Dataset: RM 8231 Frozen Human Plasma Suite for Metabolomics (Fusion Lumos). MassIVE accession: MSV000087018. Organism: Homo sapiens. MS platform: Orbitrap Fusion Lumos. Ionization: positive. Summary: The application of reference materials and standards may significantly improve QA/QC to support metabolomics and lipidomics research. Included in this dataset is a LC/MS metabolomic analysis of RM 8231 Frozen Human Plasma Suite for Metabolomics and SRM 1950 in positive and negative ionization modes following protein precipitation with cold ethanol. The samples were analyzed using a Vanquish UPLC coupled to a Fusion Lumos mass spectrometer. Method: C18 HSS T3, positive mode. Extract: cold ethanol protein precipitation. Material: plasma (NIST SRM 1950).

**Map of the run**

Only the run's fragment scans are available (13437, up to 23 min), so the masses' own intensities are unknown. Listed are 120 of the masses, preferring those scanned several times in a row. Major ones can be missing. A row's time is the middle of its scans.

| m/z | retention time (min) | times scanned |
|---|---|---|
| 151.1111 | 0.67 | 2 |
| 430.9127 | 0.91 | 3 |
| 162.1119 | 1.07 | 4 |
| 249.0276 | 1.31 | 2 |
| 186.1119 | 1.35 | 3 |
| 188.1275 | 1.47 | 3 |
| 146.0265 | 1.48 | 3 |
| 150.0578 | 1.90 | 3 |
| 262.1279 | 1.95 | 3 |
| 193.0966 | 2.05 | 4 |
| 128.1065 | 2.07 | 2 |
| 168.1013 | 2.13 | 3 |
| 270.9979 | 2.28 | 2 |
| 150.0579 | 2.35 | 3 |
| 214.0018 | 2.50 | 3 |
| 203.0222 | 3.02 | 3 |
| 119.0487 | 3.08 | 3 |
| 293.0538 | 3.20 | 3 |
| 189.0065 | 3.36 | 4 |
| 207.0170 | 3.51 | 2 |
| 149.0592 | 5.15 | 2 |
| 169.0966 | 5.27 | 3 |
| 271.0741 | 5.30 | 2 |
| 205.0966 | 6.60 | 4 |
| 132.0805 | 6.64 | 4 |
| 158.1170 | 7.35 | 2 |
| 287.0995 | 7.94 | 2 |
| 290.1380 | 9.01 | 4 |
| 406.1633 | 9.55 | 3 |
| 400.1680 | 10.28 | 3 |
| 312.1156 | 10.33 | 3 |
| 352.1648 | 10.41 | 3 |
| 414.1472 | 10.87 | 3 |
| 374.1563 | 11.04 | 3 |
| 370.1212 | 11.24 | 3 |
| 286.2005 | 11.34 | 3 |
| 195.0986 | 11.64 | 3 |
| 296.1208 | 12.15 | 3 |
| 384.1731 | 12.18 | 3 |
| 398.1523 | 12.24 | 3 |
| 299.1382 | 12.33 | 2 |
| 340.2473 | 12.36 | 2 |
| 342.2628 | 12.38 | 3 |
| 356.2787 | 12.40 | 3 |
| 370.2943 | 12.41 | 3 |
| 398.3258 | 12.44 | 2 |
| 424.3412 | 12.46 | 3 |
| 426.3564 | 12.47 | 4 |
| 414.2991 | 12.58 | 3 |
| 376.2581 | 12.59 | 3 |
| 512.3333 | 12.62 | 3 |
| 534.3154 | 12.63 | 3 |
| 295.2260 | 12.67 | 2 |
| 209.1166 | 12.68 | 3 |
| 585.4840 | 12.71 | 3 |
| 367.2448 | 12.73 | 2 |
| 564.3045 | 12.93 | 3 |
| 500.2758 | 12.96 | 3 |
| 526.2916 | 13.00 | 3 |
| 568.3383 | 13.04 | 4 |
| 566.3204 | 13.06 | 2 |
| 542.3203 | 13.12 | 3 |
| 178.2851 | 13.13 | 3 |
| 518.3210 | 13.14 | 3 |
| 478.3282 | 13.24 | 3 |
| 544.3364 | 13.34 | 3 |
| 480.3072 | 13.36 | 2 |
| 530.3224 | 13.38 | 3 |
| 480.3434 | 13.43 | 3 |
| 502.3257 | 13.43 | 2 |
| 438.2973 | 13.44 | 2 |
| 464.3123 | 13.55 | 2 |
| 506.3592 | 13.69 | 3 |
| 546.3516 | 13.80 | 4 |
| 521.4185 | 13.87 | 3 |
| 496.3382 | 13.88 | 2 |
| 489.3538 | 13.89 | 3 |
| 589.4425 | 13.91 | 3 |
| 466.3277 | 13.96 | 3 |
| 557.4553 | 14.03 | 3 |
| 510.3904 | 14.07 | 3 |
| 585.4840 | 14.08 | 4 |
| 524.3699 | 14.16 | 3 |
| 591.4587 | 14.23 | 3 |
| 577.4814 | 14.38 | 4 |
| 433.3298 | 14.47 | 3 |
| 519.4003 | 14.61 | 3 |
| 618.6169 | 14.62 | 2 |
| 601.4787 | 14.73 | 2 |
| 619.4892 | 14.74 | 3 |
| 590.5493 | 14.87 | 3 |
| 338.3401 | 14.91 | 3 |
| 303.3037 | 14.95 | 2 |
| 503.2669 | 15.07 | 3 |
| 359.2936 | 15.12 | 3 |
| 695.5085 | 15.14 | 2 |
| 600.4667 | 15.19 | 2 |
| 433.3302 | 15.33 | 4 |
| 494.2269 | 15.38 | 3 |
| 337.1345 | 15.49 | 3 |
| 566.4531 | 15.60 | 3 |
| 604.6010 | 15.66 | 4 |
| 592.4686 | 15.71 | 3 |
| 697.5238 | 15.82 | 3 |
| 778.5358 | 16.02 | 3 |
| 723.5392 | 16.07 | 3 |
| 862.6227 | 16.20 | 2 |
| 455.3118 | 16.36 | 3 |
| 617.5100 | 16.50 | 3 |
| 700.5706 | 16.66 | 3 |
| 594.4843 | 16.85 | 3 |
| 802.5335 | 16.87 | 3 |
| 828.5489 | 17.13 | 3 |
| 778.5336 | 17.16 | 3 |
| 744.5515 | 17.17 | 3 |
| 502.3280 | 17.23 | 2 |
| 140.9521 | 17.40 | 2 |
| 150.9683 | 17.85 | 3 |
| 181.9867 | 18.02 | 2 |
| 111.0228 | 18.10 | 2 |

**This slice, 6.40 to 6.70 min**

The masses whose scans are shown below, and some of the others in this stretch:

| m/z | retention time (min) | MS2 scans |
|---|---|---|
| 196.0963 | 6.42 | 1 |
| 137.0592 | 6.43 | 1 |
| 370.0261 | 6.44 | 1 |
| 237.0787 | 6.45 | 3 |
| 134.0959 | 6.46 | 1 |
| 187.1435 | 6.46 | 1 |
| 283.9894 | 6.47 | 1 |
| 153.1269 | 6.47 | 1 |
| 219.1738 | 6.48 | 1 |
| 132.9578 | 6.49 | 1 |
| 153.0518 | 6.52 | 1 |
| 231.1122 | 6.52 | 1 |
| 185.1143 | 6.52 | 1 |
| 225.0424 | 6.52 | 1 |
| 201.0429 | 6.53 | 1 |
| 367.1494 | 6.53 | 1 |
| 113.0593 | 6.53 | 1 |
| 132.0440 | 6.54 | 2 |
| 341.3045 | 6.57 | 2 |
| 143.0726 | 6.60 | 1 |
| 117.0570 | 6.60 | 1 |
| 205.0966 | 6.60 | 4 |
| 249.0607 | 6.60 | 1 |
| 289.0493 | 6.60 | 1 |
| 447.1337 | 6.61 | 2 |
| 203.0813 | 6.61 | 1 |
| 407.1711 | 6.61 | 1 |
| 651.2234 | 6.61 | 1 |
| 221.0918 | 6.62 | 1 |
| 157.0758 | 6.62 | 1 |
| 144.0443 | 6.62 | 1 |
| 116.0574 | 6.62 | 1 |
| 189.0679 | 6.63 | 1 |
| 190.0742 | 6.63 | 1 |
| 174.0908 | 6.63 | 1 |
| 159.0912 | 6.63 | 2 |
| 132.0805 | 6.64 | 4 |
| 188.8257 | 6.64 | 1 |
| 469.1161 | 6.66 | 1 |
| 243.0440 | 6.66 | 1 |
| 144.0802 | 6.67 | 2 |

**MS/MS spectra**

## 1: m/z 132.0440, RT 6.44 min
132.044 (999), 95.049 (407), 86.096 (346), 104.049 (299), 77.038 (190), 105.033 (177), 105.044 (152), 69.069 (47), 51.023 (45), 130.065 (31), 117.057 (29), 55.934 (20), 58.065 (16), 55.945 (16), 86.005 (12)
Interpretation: Ion formula probably C8H6NO+. The call may need more than this one scan.

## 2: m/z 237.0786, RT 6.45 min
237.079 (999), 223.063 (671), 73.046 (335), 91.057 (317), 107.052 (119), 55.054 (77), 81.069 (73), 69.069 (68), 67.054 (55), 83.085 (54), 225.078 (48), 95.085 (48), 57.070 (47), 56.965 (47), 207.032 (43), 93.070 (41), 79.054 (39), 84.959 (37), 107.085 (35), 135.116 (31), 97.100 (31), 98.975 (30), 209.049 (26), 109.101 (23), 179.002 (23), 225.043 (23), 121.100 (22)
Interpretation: Reads as siloxane background ion.

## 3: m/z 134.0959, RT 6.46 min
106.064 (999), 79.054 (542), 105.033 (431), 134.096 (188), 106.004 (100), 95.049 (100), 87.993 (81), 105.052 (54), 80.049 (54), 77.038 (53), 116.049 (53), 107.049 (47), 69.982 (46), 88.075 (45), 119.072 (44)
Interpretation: The ion is C9H12N+.
Peak assignments: 77.038: C6H5+; 79.054: C6H7+; 80.049: C5H6N+; 106.064: C7H8N+; 134.096: C9H12N+ precursor

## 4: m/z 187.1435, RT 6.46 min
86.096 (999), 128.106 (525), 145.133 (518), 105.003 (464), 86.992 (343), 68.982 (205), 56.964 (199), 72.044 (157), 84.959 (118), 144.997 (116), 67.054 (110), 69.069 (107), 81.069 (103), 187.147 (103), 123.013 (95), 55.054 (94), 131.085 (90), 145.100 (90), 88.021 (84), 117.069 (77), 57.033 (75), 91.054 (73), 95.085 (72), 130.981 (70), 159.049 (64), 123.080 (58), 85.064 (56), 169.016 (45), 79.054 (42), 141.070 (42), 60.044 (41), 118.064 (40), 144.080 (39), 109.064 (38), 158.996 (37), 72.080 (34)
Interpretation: Ion C9H19N2O2+, likely [M+H]+ of C9H18N2O2; structure open.
Peak assignments: 55.054: C4H7+; 57.033: C3H5O+; 60.044: C2H6NO+; 67.054: C5H7+; 69.069: C5H9+; 72.044: C3H6NO+; 79.054: C6H7+; 81.069: C6H9+; 85.064: C5H9O+; 86.096: C5H12N+; 91.054: C7H7+; 95.085: C7H11+; 123.080: C8H11O+; 128.106: C7H14NO+; 145.133: C7H17N2O+

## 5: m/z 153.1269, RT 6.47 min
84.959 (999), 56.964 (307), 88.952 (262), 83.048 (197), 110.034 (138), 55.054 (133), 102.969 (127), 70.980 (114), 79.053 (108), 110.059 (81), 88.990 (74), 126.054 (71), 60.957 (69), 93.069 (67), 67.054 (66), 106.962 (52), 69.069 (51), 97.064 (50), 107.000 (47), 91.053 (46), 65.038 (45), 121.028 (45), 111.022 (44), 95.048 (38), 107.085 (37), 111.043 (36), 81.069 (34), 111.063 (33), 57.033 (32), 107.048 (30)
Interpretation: Ion C10H17O+, likely [M+H]+ of C10H16O; structure open. Some main peaks are unassigned, so the spectrum may be mixed.

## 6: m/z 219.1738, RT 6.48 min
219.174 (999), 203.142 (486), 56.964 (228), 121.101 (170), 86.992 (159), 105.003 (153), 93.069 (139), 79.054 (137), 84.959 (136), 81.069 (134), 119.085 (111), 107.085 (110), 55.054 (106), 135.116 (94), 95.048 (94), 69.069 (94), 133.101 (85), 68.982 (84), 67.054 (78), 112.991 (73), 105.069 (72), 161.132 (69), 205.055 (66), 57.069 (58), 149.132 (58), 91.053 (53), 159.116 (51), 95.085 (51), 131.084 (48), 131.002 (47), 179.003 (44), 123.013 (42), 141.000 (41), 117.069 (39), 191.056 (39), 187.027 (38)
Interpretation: Ion C15H23O+, likely [M+H]+ of C15H22O; structure open.
Peak assignments: 55.054: C4H7+; 57.069: C4H9+; 67.054: C5H7+; 69.069: C5H9+; 79.054: C6H7+; 81.069: C6H9+; 91.053: C7H7+; 93.069: C7H9+; 95.048: C6H7O+; 95.085: C7H11+; 105.069: C8H9+; 107.085: C8H11+; 117.069: C9H9+; 119.085: C9H11+; 121.101: C9H13+; 131.084: C10H11+; 133.101: C10H13+; 135.116: C10H15+; 149.132: C11H17+; 159.116: C12H15+; 161.132: C12H17+; 203.142: C14H19O+; 219.174: C15H23O+ precursor

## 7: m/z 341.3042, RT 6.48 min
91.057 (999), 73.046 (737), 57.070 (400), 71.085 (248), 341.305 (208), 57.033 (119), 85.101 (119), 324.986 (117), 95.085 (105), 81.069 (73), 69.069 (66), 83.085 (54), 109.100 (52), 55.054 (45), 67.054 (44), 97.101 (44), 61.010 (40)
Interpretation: The ion is C21H41O3+. A better scan would help confirm this. Some main peaks are unassigned, so the spectrum may be mixed.

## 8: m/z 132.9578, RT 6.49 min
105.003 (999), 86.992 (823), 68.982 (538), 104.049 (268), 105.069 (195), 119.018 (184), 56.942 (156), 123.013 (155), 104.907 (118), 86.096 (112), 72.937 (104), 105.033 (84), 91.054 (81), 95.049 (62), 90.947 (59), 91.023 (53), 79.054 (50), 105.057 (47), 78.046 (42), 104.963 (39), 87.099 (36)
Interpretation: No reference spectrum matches. No formula scored well. Precursor loses C2H4O2 to 72.937.

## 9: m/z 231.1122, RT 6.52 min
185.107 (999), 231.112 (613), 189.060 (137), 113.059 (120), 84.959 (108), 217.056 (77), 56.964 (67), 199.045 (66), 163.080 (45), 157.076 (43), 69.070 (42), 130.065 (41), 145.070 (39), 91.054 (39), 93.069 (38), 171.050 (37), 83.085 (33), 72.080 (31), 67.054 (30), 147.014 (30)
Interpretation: Ion C13H15N2O2+, likely [M+H]+ of C13H14N2O2; structure open.
Peak assignments: 69.070: C5H9+; 113.059: C6H9O2+; 130.065: C9H8N+; 157.076: C10H9N2+; 185.107: C12H13N2+; 231.112: C13H15N2O2+ precursor
Candidates for C13H14N2O2 [M+H]+, with the chance of each: O=C(O)C1CCCN1c1c[nH]c2ccccc12 (in silico) (6%); 2-(4-phenylpyrazol-1-yl)butanoic acid, CCC(C(=O)O)n1cc(-c2ccccc2)cn1 (4%); 1-(1H-indol-2-yl)pyrrolidine-2-carboxylic acid, O=C(O)C1CCCN1c1cc2ccccc2[nH]1 (3%); other (87%)

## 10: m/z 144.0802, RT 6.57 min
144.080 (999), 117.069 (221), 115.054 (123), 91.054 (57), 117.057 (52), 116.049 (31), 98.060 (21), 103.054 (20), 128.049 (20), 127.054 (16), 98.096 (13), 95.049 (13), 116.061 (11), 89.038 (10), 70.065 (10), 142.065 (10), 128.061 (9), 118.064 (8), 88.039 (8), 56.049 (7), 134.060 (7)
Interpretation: The ion is C10H10N+. Possibly formed in the source.
Peak assignments: 89.038: C7H5+; 91.054: C7H7+; 103.054: C8H7+; 115.054: C9H7+; 116.049: C8H6N+; 117.057: C8H7N+•; 117.069: C9H9+; 127.054: C10H7+; 128.049: C9H6N+; 144.080: C10H10N+ precursor

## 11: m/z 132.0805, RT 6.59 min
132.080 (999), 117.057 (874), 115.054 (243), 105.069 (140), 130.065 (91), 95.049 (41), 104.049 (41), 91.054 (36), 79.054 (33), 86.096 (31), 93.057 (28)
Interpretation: The ion is C9H10N+. Possibly formed in the source.
Peak assignments: 91.054: C7H7+; 104.049: C7H6N+; 105.069: C8H9+; 115.054: C9H7+; 117.057: C8H7N+•; 132.080: C9H10N+ precursor

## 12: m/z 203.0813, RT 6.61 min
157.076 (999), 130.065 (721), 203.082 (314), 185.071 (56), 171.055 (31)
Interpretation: The ion is C11H11N2O2+.
Peak assignments: 130.065: C9H8N+; 157.076: C10H9N2+; 203.082: C11H11N2O2+ precursor

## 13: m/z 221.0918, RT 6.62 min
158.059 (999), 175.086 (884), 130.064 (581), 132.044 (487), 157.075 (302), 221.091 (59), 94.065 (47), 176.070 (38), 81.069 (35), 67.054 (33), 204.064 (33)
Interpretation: Ion C11H13N2O3+, likely [M+H]+ of C11H12N2O3; structure open.
Peak assignments: 94.065: C6H8N+; 130.064: C9H8N+; 132.044: C8H6NO+; 157.075: C10H9N2+; 158.059: C10H8NO+; 175.086: C10H11N2O+; 221.091: C11H13N2O3+ precursor
Candidates for C11H12N2O3 [M+H]+, with the chance of each: Oxindolylalanine, NC(CC1C(=O)Nc2ccccc21)C(=O)O (37%); O=C(O)C1CC2c3ccccc3NOC2N1 (4%); 2-(3-amino-2-oxo-3,4-dihydro-1H-quinolin-4-yl)acetic acid, NC1C(=O)Nc2ccccc2C1CC(=O)O (4%); O=C(O)C1CC2(O)c3ccccc3NC2N1 (3%); other (52%)

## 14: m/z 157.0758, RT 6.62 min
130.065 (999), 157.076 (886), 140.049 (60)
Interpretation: The ion is C10H9N2+.
Peak assignments: 130.065: C9H8N+; 140.049: C10H6N+; 157.076: C10H9N2+ precursor

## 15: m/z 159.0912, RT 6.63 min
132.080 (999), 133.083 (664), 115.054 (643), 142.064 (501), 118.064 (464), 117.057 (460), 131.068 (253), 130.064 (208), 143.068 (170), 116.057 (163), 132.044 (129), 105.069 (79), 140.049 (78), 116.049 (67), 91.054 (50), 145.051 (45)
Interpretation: The ion is C10H11N2+.
Peak assignments: 91.054: C7H7+; 105.069: C8H9+; 115.054: C9H7+; 116.049: C8H6N+; 117.057: C8H7N+•; 118.064: C8H8N+; 130.064: C9H8N+; 132.080: C9H10N+; 142.064: C10H8N+

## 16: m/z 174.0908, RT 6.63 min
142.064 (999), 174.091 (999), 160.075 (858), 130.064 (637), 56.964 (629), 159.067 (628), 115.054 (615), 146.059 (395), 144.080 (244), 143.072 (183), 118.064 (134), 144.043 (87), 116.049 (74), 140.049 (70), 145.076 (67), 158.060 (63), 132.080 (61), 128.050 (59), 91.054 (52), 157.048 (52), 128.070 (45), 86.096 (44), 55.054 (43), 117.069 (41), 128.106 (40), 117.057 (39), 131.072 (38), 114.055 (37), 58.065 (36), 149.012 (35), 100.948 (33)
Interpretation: The ion is C11H12NO+.
Peak assignments: 55.054: C4H7+; 91.054: C7H7+; 115.054: C9H7+; 116.049: C8H6N+; 117.069: C9H9+; 118.064: C8H8N+; 128.050: C9H6N+; 130.064: C9H8N+; 132.080: C9H10N+; 140.049: C10H6N+; 142.064: C10H8N+; 143.072: C10H9N+•; 144.043: C9H6NO+; 144.080: C10H10N+; 146.059: C9H8NO+; 158.060: C10H8NO+; 159.067: C10H9NO+•; 160.075: C10H10NO+; 174.091: C11H12NO+ precursor

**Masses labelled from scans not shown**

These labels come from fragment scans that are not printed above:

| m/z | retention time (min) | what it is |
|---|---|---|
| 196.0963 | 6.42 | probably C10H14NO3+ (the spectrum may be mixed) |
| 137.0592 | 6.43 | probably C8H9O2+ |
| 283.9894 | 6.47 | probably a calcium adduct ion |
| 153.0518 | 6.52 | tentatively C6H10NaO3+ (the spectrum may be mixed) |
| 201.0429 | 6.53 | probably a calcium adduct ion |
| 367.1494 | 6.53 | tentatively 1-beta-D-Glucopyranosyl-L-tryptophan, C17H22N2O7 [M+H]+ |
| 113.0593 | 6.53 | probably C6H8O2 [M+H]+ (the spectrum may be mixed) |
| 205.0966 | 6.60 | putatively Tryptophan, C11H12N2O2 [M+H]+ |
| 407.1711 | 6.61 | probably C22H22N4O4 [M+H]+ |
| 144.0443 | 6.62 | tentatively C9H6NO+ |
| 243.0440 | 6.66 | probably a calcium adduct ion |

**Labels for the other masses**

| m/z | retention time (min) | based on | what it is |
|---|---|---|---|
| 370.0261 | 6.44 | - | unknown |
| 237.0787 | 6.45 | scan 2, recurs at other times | probably a siloxane background ion (perhaps background, or a peak's tail) |
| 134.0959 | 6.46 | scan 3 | C9H12N+ |
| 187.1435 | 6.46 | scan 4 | probably C9H18N2O2 [M+H]+ |
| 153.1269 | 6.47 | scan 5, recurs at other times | probably C10H16O [M+H]+ (the spectrum may be mixed) (perhaps background, or a peak's tail) |
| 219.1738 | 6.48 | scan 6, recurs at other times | probably C15H22O [M+H]+ (perhaps background, or a peak's tail) |
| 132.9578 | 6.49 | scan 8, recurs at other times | unknown (perhaps background, or a peak's tail) |
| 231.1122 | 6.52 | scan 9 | probably C13H14N2O2 [M+H]+ |
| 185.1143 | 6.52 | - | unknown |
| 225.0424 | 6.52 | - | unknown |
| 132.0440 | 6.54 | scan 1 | tentatively C8H6NO+ |
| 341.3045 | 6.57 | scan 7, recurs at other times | probably C21H41O3+ (the spectrum may be mixed) (perhaps background, or a peak's tail) |
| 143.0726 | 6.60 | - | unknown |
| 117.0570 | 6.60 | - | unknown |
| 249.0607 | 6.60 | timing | probably [M+2Na-H]+ of the molecule that gives 205.0966 (putatively Tryptophan) |
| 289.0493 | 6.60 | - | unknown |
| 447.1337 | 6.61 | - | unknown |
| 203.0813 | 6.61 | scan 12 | C11H11N2O2+ |
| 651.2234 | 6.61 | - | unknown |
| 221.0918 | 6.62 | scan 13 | probably C11H12N2O3 [M+H]+ |
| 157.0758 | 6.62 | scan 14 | C10H9N2+ |
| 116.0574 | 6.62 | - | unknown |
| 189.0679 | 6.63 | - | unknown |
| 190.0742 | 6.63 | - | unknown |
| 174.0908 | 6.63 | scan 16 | C11H12NO+ |
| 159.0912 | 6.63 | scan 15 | C10H11N2+ |
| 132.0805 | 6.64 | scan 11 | C9H10N+ |
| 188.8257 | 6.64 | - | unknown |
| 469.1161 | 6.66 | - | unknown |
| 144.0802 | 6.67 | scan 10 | C10H10N+ |

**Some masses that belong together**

- At 6.60 min, 2 masses probably come from one molecule, putatively Tryptophan (C11H12N2O2): 205.0966 [M+H]+ and 249.0607 [M+2Na-H]+.